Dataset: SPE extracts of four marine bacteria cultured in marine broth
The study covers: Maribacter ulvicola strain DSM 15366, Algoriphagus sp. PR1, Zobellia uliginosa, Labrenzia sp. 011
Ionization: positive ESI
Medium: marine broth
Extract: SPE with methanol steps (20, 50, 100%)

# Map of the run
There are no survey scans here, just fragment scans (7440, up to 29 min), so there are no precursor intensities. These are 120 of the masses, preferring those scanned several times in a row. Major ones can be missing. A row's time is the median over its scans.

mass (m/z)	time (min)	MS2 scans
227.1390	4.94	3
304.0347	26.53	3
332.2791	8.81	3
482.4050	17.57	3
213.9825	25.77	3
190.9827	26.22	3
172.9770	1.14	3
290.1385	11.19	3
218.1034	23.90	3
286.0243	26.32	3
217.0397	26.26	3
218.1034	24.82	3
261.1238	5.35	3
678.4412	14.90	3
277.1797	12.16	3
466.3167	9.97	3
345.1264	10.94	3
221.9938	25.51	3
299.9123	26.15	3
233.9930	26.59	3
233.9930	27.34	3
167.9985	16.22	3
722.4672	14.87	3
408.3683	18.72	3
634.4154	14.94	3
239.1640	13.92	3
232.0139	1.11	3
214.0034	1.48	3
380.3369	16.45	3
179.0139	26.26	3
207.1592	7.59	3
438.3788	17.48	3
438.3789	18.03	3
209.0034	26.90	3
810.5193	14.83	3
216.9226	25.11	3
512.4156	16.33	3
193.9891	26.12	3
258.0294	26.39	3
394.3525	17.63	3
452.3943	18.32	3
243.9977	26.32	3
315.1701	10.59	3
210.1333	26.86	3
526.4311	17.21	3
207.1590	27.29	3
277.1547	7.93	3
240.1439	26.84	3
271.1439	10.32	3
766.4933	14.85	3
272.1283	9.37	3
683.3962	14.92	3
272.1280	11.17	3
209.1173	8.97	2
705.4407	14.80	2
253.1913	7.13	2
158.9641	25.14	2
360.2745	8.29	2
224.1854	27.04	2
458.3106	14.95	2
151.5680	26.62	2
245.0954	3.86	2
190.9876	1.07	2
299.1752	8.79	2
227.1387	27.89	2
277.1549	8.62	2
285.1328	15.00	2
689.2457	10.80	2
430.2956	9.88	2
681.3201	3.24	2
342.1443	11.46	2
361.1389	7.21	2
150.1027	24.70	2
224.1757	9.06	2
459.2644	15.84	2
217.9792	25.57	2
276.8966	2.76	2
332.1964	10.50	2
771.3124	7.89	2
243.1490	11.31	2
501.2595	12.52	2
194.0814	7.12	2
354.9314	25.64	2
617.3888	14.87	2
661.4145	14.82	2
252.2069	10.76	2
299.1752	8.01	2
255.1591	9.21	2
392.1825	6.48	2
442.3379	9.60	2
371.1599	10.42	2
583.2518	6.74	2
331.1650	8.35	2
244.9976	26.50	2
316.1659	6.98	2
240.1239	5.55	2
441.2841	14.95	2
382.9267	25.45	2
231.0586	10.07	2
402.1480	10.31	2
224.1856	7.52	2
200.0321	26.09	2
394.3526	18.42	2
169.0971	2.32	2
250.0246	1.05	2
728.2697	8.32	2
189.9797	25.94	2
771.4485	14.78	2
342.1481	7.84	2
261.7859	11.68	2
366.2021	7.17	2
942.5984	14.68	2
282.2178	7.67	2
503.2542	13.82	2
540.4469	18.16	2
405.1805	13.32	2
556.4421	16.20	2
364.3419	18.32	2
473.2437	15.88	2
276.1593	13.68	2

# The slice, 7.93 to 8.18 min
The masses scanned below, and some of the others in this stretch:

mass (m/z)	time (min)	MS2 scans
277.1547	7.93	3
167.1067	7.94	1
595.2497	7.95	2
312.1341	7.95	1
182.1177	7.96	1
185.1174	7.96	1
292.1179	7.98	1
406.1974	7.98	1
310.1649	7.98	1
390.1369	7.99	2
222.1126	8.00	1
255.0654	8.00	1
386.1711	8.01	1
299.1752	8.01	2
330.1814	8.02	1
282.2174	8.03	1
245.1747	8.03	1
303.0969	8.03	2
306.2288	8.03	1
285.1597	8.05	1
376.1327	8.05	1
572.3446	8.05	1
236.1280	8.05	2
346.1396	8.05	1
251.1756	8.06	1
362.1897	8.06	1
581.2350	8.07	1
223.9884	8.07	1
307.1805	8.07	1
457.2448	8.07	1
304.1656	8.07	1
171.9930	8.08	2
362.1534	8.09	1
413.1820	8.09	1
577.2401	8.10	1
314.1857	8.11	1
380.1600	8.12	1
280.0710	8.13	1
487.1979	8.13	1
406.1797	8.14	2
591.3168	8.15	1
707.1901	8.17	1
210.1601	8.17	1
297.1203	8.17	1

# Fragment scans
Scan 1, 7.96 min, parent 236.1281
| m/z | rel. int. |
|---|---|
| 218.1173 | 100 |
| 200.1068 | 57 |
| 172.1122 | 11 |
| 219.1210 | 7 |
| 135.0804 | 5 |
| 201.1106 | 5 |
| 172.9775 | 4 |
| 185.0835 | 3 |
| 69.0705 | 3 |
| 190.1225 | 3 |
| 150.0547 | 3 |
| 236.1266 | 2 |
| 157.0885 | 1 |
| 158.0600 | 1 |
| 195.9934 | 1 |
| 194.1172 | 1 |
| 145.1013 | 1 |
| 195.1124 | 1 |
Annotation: Likely formula C13H17NO3 ([M+H]+, ion C13H18NO3+). Estimated probability 0.90.
Assigned peaks: 135.0804 C9H11O+; 172.1122 C12H14N+ (loss of CH2O2 + H2O); 200.1068 C13H14NO+ (loss of 2 H2O); 218.1173 C13H16NO2+ (loss of H2O); 236.1266 precursor

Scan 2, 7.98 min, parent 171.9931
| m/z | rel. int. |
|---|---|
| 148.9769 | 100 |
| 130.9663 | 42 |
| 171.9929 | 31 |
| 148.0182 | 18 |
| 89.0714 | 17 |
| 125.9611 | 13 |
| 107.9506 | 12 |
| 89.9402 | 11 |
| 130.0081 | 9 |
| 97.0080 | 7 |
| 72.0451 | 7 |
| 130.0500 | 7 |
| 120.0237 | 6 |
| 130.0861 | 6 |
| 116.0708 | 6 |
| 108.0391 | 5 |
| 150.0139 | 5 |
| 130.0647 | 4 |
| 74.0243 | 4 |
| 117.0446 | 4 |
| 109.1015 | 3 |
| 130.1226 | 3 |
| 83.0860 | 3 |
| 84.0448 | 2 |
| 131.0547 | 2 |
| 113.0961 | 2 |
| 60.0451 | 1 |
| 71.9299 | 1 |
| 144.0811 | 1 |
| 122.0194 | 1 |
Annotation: Likely iron adduct ion: FeC4H8N2O2+. Estimated probability 0.96.

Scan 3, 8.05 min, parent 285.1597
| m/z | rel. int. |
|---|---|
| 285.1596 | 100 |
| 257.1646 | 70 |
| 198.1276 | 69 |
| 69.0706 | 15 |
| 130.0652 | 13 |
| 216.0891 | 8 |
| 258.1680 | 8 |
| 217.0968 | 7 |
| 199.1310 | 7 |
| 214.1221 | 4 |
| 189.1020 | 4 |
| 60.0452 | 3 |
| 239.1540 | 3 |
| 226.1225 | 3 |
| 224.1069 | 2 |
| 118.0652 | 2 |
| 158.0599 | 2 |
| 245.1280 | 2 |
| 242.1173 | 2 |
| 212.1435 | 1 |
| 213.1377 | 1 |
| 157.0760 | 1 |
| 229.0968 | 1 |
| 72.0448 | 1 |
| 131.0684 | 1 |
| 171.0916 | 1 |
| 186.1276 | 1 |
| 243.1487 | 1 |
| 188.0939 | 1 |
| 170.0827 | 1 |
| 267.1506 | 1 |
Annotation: Composition C17H21N2O2+; not identified further. Estimated probability 0.99.
Assigned peaks: 60.0452 C2H6NO+; 69.0706 C5H9+; 130.0652 C9H8N+; 189.1020 C11H13N2O+ (loss of C6H8O); 198.1276 C14H16N+ (loss of C3H5NO2); 214.1221 C14H16NO+ (loss of C3H5NO); 216.0891 C12H12N2O2+•; 217.0968 C12H13N2O2+ (loss of C5H8); 239.1540 C16H19N2+ (loss of CH2O2); 257.1646 C16H21N2O+ (loss of CO); 285.1596 precursor

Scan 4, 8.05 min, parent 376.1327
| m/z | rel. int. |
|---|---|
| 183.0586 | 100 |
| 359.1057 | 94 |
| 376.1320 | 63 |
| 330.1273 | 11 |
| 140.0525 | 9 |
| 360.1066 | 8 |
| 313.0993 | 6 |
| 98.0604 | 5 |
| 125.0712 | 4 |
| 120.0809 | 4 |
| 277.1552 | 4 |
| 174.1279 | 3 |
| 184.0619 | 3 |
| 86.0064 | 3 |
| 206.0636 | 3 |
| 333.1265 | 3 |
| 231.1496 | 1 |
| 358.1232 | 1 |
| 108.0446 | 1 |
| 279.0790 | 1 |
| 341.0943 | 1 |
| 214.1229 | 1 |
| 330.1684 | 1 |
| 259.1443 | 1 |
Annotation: Likely formula C18H21N3O4S ([M+H]+, ion C18H22N3O4S+). Estimated probability 0.78.
Assigned peaks: 98.0604 C5H8NO+; 140.0525 C7H10NS+; 183.0586 C8H11N2OS+; 313.0993 C17H17N2O2S+ (loss of CH5NO2); 330.1273 C17H20N3O2S+ (loss of CH2O2); 359.1057 C18H19N2O4S+ (loss of NH3); 376.1320 precursor

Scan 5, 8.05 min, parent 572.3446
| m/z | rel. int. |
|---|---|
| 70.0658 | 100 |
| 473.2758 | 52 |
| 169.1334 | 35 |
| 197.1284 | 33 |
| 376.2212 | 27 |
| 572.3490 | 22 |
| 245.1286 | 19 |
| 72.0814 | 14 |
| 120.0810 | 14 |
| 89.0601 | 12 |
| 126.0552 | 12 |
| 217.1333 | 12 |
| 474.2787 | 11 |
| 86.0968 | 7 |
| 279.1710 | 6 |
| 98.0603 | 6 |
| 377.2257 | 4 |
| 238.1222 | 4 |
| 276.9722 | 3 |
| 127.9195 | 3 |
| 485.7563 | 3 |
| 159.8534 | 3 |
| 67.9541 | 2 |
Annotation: Tentatively CC(C)CC(NC(=O)C(Cc1ccccc1)NC(=O)C1CCCN1C(=O)C1CCCN1C(=O)C(N)C(C)C)C(=O)O or a related isomer (C30H45N5O6, [M+H]+). Estimated probability 0.60. Class: Polypeptides.
Assigned peaks: 70.0658 C4H8N+; 72.0814 C4H10N+; 86.0968 C5H12N+; 98.0603 C5H8NO+; 120.0810 C8H10N+; 126.0552 C6H8NO2+; 169.1334 C9H17N2O+; 197.1284 C10H17N2O2+; 217.1333 C13H17N2O+; 245.1286 C14H17N2O2+; 279.1710 C15H23N2O3+; 473.2758 C25H37N4O5+ (loss of C5H9NO); 572.3490 precursor

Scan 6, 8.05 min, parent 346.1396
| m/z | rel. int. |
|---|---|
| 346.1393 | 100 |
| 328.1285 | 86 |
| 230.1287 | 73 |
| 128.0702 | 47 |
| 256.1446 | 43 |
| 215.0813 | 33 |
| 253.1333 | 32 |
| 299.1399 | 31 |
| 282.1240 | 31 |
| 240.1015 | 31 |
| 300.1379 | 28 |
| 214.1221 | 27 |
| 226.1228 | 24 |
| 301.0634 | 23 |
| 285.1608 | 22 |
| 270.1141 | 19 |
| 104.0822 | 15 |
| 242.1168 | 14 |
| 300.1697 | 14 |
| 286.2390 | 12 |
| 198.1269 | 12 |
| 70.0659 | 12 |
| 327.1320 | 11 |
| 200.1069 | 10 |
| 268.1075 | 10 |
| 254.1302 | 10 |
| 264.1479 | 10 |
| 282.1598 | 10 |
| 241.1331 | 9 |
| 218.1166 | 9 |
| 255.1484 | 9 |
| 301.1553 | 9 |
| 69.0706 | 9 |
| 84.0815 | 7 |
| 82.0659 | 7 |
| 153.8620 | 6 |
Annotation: Likely formula C17H19N3O5 ([M+H]+, ion C17H20N3O5+). Estimated probability 0.81.
Assigned peaks: 69.0706 C5H9+; 70.0659 C4H8N+; 82.0659 C5H8N+; 84.0815 C5H10N+; 104.0822 C3H10N3O+; 128.0702 C6H10NO2+; 198.1269 C14H16N+; 200.1069 C13H14NO+; 214.1221 C14H16NO+; 215.0813 C12H11N2O2+; 218.1166 C13H16NO2+; 226.1228 C15H16NO+; 230.1287 C13H16N3O+; 240.1015 C15H14NO2+; 241.1331 C15H17N2O+; 242.1168 C15H16NO2+; 253.1333 C16H17N2O+ (loss of CH3NO4); 254.1302 C15H16N3O+ (loss of C2H4O4); 255.1484 C16H19N2O+ (loss of CHNO4); 256.1446 C15H18N3O+ (loss of C2H2O4); 264.1479 C14H20N2O3+•; 268.1075 C15H14N3O2+ (loss of C2H6O3); 282.1240 C16H16N3O2+ (loss of CH2O2 + H2O); 328.1285 C17H18N3O4+ (loss of H2O); 346.1393 precursor

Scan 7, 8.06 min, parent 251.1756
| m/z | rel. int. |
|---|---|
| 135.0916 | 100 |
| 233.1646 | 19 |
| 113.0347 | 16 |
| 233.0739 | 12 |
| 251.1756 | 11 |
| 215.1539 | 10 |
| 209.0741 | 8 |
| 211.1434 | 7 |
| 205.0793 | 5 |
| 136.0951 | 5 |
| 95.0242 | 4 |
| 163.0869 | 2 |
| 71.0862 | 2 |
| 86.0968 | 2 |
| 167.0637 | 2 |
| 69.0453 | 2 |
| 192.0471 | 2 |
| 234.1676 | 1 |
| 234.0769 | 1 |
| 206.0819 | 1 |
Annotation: Likely formula C14H22N2O2 ([M+H]+, ion C14H23N2O2+). Estimated probability 0.72.
Assigned peaks: 113.0347 C4H5N2O2+; 135.0916 C8H11N2+; 211.1434 C11H19N2O2+ (loss of C3H4); 215.1539 C14H19N2+ (loss of 2 H2O); 233.1646 C14H21N2O+ (loss of H2O); 251.1756 precursor

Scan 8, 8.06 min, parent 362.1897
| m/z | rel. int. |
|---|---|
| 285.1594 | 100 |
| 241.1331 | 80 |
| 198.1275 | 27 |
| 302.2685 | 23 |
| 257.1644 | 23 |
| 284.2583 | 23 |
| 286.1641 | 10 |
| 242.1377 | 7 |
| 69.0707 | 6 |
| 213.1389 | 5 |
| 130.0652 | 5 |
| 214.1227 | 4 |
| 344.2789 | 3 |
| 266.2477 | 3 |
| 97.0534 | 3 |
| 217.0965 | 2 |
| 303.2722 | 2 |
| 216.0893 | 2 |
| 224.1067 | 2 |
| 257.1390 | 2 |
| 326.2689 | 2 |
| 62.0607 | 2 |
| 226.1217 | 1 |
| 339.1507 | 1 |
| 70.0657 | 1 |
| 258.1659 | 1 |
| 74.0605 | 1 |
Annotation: Small ions: 69.0707 C5H9+. Formula candidates: C19H28N3O2S+, score 0.10. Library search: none.

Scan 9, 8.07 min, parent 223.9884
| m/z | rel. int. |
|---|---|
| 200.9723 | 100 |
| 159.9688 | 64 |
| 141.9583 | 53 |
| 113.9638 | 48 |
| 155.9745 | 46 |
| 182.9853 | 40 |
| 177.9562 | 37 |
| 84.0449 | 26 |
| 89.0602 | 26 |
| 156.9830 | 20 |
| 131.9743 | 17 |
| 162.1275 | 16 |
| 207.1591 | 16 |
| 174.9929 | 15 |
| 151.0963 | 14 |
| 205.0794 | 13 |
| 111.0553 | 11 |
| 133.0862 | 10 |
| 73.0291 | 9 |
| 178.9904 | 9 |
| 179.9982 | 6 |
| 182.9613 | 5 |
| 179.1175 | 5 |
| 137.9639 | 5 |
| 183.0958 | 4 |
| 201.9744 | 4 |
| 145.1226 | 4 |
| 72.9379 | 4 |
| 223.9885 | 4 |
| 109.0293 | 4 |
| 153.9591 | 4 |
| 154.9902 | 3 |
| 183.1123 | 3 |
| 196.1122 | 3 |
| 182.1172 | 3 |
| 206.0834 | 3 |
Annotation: Likely inorganic or metal-containing ion. Estimated probability 0.80.

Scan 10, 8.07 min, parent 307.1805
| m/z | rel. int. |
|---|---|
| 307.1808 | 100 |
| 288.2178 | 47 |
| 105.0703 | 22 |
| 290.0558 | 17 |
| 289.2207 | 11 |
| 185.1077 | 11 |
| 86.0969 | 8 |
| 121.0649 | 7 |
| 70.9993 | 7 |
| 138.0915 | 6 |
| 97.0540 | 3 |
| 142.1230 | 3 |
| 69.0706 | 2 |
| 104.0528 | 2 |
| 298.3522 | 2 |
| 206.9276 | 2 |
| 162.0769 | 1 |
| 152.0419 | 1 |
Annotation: Small ions: 142.1230 C8H16NO+, 121.0649 C8H9O+, 105.0703 C8H9+, 86.0969 C5H12N+. Possible markers: 86.0969 (leucine or isoleucine immonium). No formula scored well. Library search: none.

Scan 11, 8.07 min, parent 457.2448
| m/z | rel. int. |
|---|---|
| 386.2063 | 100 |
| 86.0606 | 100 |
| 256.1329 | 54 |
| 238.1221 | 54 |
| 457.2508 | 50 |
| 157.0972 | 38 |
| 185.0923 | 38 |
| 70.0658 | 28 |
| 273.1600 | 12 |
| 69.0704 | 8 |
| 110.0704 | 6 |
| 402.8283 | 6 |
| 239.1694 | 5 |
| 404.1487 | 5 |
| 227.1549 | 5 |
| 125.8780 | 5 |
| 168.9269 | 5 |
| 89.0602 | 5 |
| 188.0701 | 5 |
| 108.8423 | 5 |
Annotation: Small ions: 110.0704 C5H8N3+, 86.0606 C4H8NO+, 70.0658 C4H8N+, 69.0704 C5H9+. Possible markers: 70.0658 (proline immonium). Formula candidates: C24H33N4O5+, score 0.31. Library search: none.

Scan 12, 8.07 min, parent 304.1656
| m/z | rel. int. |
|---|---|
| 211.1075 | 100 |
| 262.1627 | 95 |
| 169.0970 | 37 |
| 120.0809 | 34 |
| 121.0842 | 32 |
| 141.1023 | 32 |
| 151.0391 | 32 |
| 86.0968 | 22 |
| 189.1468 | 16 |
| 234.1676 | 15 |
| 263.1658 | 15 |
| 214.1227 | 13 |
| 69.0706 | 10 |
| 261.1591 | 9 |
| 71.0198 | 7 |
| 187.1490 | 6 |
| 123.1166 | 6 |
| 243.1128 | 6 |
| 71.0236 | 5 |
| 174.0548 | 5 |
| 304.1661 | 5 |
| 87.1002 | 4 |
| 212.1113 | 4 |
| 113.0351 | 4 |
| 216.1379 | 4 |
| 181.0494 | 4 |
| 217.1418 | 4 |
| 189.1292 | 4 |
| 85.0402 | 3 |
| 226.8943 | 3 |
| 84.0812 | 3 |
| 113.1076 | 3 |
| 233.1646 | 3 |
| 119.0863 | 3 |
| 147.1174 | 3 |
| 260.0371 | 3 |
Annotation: Small ions: 123.1166 C9H15+, 120.0809 C8H10N+, 86.0968 C5H12N+, 71.0236 C2H3N2O+, 69.0706 C5H9+. Possible markers: 120.0809 (phenylalanine immonium), 86.0968 (leucine or isoleucine immonium). No formula scored well. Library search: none.

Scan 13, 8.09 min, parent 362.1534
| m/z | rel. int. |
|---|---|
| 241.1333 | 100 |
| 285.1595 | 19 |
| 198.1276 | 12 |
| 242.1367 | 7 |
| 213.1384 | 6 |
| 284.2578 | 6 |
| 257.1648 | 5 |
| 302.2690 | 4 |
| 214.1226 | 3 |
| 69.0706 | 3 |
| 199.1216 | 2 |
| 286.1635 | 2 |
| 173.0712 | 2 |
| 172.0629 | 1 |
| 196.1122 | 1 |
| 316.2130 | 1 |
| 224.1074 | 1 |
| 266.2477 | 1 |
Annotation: Formula candidates: C18H24N3O3S+, score 0.76. The first would be C18H23N3O3S as [M+H]+. Under C18H24N3O3S+: assigned product ions: 285.1595 C17H21N2O2+, 257.1648 C16H21N2O+, 241.1333 C15H17N2O+, 213.1384 C14H17N2+, 198.1276 C14H16N+. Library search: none.

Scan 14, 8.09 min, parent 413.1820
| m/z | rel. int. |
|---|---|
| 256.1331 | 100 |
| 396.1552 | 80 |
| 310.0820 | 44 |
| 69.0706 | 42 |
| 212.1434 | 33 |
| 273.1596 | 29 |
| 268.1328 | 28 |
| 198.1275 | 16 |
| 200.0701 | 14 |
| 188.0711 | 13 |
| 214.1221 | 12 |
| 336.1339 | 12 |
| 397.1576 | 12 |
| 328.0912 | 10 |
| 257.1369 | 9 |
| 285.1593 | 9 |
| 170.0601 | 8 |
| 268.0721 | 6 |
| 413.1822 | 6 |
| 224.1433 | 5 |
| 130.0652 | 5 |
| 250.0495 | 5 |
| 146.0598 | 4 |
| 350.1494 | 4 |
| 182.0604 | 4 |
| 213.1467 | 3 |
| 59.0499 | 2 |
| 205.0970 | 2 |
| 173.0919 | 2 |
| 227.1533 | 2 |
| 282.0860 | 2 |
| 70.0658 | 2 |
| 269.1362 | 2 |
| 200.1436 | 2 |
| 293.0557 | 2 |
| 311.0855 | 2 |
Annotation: Best ion formula, uncertain: C21H25N4O5+. Estimated probability 0.84.
Assigned peaks: 69.0706 C5H9+; 130.0652 C9H8N+; 146.0598 C9H8NO+; 170.0601 C11H8NO+; 182.0604 C12H8NO+; 188.0711 C11H10NO2+; 198.1275 C14H16N+; 200.0701 C12H10NO2+; 212.1434 C15H18N+; 214.1221 C14H16NO+; 224.1433 C16H18N+; 250.0495 C15H8NO3+; 256.1331 C16H18NO2+; 268.0721 C14H10N3O3+; 268.1328 C17H18NO2+; 273.1596 C16H21N2O2+; 285.1593 C17H21N2O2+; 310.0820 C16H12N3O4+; 328.0912 C16H14N3O5+ (loss of C5H11N); 336.1339 C19H18N3O3+ (loss of C2H7NO2); 350.1494 C20H20N3O3+ (loss of CH5NO2); 396.1552 C21H22N3O5+ (loss of NH3); 413.1822 precursor

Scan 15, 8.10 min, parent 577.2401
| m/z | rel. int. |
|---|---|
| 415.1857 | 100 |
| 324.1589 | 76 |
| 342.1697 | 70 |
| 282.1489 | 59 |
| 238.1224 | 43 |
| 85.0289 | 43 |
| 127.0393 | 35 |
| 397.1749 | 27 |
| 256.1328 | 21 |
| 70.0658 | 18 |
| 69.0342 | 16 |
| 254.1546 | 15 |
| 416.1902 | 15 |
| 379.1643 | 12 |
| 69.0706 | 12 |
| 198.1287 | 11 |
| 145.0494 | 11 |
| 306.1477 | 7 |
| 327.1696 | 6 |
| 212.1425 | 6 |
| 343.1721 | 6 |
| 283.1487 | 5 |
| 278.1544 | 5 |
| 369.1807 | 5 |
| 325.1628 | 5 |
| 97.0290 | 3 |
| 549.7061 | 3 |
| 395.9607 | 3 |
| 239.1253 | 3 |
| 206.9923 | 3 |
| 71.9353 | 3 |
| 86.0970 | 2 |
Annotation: Best ion formula, uncertain: C28H37N2O11+. Estimated probability 0.60.
Assigned peaks: 69.0342 C4H5O+; 69.0706 C5H9+; 70.0658 C4H8N+; 85.0289 C4H5O2+; 127.0393 C6H7O3+; 145.0494 C6H9O4+; 198.1287 C14H16N+; 212.1425 C15H18N+; 238.1224 C16H16NO+; 254.1546 C17H20NO+; 256.1328 C16H18NO2+; 278.1544 C19H20NO+; 282.1489 C18H20NO2+; 306.1477 C20H20NO2+; 324.1589 C20H22NO3+; 327.1696 C19H23N2O3+; 342.1697 C20H24NO4+; 369.1807 C21H25N2O4+; 379.1643 C22H23N2O4+; 397.1749 C22H25N2O5+; 415.1857 C22H27N2O6+

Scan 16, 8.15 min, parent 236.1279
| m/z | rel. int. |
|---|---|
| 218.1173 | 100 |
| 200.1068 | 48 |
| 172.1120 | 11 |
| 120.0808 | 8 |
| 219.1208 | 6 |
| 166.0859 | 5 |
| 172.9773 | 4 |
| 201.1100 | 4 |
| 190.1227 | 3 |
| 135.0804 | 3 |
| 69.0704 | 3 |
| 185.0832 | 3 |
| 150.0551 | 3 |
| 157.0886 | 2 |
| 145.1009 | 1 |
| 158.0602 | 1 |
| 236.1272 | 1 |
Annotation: Composition C13H18NO3+; not identified further. Estimated probability 1.00.
Assigned peaks: 120.0808 C8H10N+; 166.0859 C9H12NO2+ (loss of C4H6O); 172.1120 C12H14N+ (loss of CH2O2 + H2O); 200.1068 C13H14NO+ (loss of 2 H2O); 218.1173 C13H16NO2+ (loss of H2O); 236.1272 precursor

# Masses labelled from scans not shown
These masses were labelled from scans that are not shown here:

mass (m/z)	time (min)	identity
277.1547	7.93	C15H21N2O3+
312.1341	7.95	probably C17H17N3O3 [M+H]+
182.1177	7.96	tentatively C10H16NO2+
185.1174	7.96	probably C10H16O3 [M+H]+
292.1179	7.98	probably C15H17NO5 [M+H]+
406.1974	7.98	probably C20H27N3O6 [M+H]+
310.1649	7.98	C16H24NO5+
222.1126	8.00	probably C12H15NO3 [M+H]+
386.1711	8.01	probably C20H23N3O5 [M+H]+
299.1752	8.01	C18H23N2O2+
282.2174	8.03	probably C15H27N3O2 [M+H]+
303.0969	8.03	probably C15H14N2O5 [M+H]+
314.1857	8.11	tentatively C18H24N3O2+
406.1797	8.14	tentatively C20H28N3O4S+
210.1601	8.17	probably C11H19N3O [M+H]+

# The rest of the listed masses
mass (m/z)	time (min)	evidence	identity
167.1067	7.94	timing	probably [M+H-H2O]+ of the molecule that gives 185.1174 (C10H16O3)
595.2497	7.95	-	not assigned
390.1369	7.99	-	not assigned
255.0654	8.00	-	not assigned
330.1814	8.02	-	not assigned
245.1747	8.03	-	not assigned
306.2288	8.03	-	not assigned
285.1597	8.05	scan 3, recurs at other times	C17H21N2O2+ (perhaps background, or a peak's tail)
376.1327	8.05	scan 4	probably C18H21N3O4S [M+H]+
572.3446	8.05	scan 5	tentatively CC(C)CC(NC(=O)C(Cc1ccccc1)NC(=O)C1CCCN1C(=O)C1CCCN1C(=O)C(N)C(C)C)C(=O)O or an isomer, C30H45N5O6 [M+H]+
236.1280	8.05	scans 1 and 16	probably C13H17NO3 [M+H]+
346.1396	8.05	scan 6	probably C17H19N3O5 [M+H]+
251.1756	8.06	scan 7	probably C14H22N2O2 [M+H]+
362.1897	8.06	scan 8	not assigned
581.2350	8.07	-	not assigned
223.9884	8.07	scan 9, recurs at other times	probably an inorganic or metal-containing ion (perhaps background, or a peak's tail)
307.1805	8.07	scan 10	not assigned
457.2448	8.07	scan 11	not assigned
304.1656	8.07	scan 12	not assigned
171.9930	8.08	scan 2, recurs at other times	probably an iron adduct ion (perhaps background, or a peak's tail)
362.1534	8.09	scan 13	not assigned
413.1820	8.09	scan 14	tentatively C21H25N4O5+
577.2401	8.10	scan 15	tentatively C28H37N2O11+
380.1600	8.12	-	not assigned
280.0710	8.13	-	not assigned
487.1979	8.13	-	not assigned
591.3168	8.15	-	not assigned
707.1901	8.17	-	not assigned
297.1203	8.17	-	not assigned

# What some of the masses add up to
- At 7.96 min, 2 masses probably come from one molecule, C10H16O3: 185.1174 [M+H]+ and 167.1067 [M+H-H2O]+.